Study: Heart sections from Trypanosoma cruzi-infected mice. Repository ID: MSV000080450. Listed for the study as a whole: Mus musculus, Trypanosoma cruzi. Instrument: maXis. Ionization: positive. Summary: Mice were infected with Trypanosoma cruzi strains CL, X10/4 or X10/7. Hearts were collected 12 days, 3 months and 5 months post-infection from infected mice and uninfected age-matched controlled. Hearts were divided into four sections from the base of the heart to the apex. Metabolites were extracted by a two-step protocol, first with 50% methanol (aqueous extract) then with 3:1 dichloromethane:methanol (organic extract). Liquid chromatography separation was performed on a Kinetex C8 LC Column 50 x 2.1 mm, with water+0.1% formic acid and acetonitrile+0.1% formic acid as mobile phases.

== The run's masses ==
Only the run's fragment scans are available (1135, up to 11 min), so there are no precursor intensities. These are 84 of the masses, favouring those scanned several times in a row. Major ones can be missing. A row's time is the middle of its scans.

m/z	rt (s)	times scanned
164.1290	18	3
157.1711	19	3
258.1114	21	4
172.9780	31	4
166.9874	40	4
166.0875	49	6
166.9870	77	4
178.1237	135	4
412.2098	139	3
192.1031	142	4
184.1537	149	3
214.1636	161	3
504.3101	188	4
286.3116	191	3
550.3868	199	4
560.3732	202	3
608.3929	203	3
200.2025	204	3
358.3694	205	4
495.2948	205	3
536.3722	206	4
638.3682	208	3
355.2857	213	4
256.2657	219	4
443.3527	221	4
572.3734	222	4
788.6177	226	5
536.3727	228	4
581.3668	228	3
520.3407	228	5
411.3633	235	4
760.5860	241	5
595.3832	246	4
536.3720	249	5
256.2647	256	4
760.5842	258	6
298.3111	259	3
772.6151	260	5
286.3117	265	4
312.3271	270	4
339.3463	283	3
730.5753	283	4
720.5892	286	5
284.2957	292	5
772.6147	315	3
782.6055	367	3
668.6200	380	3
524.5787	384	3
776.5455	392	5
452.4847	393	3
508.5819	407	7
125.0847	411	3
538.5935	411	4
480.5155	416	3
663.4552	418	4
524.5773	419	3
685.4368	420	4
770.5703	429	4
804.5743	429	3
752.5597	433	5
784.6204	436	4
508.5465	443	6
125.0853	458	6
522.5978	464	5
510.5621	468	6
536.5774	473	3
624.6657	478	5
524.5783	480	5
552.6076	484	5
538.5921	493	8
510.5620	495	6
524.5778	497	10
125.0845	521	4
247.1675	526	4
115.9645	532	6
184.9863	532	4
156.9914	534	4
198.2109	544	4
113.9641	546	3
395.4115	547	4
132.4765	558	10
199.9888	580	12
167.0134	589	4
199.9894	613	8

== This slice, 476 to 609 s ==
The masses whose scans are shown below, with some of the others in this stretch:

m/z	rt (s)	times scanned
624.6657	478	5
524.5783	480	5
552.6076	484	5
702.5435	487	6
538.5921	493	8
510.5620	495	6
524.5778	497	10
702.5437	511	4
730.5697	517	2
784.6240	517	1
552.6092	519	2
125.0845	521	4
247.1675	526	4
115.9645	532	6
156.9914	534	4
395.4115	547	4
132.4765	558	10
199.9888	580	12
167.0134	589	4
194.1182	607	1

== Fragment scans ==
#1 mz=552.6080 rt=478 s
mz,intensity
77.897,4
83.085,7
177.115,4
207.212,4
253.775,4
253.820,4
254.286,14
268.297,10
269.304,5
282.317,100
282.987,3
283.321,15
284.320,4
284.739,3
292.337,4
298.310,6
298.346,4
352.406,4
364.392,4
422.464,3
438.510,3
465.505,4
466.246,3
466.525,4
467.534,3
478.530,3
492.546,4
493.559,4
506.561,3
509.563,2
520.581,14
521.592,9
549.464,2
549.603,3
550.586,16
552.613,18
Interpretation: Tentative composition C37H78NO+. Confidence 0.57.
Peaks: 83.085: C6H11+; 254.286: C17H36N+; 282.317: C19H40N+; 298.310: C19H40NO+; 465.505: C32H65O+ (C5H13N lost); 492.546: C34H70N+ (C3H8O lost); 520.581: C36H74N+ (CH4O lost); 552.613: precursor

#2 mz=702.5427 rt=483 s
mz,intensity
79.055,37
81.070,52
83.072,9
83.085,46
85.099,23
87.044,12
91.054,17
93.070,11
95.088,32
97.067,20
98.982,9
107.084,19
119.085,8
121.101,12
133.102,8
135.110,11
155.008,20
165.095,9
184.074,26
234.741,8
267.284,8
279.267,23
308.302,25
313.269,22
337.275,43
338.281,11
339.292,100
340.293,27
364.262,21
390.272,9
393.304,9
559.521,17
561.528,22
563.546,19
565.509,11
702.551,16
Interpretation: Tentative composition C39H77NO7P+. Confidence 0.87. Class: Glycerophospholipids.
Peaks: 79.055: C6H7+; 81.070: C6H9+; 83.085: C6H11+; 85.099: C6H13+; 87.044: C4H7O2+; 91.054: C7H7+; 93.070: C7H9+; 98.982: H4O4P+; 107.084: C8H11+; 119.085: C9H11+; 121.101: C9H13+; 133.102: C10H13+; 279.267: C19H35O+; 337.275: C21H37O3+; 339.292: C21H39O3+; 393.304: C24H41O4+; 559.521: C34H72O3P+ (C5H5NO4 lost); 561.528: C37H69O3+ (C2H8NO4P lost); 563.546: C37H71O3+ (C2H6NO4P lost); 702.551: precursor

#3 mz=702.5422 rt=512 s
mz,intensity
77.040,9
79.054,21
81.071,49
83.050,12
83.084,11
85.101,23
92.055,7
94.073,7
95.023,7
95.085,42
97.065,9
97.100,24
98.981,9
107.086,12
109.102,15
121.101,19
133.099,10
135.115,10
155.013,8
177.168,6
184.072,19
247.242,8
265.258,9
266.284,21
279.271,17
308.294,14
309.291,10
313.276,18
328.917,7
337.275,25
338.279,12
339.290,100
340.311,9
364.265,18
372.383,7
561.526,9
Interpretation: Ion formula C39H77NO7P+; adduct and structure open. Confidence 0.99. Class: Glycerophospholipids.
Peaks: 77.040: C6H5+; 79.054: C6H7+; 81.071: C6H9+; 83.050: C5H7O+; 83.084: C6H11+; 85.101: C6H13+; 95.085: C7H11+; 97.065: C6H9O+; 97.100: C7H13+; 107.086: C8H11+; 109.102: C8H13+; 121.101: C9H13+; 247.242: C18H31+; 266.284: C18H36N+; 279.271: C19H35O+; 308.294: C20H38NO+; 313.276: C19H37O3+; 337.275: C21H37O3+; 339.290: C21H39O3+; 372.383: C23H50NO2+; 561.526: C37H69O3+ (C2H8NO4P lost)

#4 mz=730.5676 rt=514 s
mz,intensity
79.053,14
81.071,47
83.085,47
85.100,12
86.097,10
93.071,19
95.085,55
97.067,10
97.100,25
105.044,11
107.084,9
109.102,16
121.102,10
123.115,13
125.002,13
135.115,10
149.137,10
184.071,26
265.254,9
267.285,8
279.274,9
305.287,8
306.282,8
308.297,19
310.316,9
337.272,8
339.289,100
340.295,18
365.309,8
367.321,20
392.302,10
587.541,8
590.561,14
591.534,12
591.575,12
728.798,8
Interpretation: Tentative composition C41H81NO7P+. Confidence 0.58.
Peaks: 79.053: C6H7+; 81.071: C6H9+; 83.085: C6H11+; 85.100: C6H13+; 86.097: C5H12N+; 93.071: C7H9+; 95.085: C7H11+; 97.067: C6H9O+; 97.100: C7H13+; 109.102: C8H13+; 121.102: C9H13+; 123.115: C9H15+; 265.254: C18H33O+; 305.287: C21H37O+; 306.282: C20H36NO+; 308.297: C20H38NO+; 337.272: C21H37O3+; 339.289: C21H39O3+; 367.321: C23H43O3+; 587.541: C39H71O3+; 590.561: C35H77NO3P+ (C6H4O4 lost); 591.575: C39H75O3+ (C2H6NO4P lost)

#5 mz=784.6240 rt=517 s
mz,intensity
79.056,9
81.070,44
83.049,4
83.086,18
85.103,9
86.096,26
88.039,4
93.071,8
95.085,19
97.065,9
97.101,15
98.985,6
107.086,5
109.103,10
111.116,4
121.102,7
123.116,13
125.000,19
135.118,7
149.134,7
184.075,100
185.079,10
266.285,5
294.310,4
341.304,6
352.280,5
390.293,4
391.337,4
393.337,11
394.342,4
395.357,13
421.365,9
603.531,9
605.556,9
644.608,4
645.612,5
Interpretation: Tentative composition C45H87NO7P+. Confidence 0.79. Class: Glycerophospholipids.
Peaks: 81.070: C6H9+; 83.086: C6H11+; 85.103: C6H13+; 86.096: C5H12N+; 88.039: C3H6NO2+; 93.071: C7H9+; 95.085: C7H11+; 97.065: C6H9O+; 97.101: C7H13+; 98.985: H4O4P+; 107.086: C8H11+; 109.103: C8H13+; 111.116: C8H15+; 121.102: C9H13+; 123.116: C9H15+; 135.118: C10H15+; 149.134: C11H17+; 266.285: C18H36N+; 341.304: C21H41O3+; 393.337: C25H45O3+; 421.365: C27H49O3+; 605.556: C39H73O4+ (C6H14NO3P lost)

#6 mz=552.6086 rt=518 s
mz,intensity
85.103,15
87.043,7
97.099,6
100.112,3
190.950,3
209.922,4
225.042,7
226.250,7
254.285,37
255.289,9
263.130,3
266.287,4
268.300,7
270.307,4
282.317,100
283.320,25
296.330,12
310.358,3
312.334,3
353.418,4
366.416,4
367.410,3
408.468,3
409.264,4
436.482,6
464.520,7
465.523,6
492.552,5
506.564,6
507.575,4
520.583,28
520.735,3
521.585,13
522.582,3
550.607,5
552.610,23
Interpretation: Ion formula C37H78NO+; adduct and structure open. Confidence 0.96.
Peaks: 85.103: C6H13+; 254.285: C17H36N+; 268.300: C18H38N+; 282.317: C19H40N+; 296.330: C20H42N+; 353.418: C25H53+ (C12H25NO lost); 464.520: C32H66N+ (C5H12O lost); 492.552: C34H70N+ (C3H8O lost); 506.564: C35H72N+ (C2H6O lost); 520.583: C36H74N+ (CH4O lost)

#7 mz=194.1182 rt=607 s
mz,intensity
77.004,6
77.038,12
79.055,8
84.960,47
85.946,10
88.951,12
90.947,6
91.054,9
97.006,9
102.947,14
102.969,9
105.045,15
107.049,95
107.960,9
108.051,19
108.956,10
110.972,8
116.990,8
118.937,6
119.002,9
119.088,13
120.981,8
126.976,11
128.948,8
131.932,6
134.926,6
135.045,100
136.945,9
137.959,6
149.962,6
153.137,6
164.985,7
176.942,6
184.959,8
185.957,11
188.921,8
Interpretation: Ion formula C11H16NO2+; adduct and structure open. Confidence 0.97.
Peaks: 77.038: C6H5+ (C5H11NO2 lost); 79.055: C6H7+ (C5H9NO2 lost); 91.054: C7H7+ (C4H9NO2 lost); 107.049: C7H7O+ (C4H9NO lost); 135.045: C8H7O2+ (C3H9N lost)

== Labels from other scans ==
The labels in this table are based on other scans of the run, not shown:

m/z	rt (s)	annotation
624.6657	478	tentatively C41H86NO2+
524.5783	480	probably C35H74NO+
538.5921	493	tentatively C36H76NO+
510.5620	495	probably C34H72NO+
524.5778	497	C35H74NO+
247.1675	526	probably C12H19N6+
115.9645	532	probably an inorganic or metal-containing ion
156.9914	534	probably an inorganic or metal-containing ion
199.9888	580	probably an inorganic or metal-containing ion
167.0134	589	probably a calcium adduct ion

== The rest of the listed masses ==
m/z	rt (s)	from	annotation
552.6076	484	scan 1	tentatively C37H78NO+
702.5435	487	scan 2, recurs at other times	tentatively C39H77NO7P+ (perhaps background, or a peak's tail)
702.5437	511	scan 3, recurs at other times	C39H77NO7P+ (perhaps background, or a peak's tail)
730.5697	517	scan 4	tentatively C41H81NO7P+
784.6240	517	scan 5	tentatively C45H87NO7P+
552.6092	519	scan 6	C37H78NO+
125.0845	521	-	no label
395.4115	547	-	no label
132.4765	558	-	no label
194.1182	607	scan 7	C11H16NO2+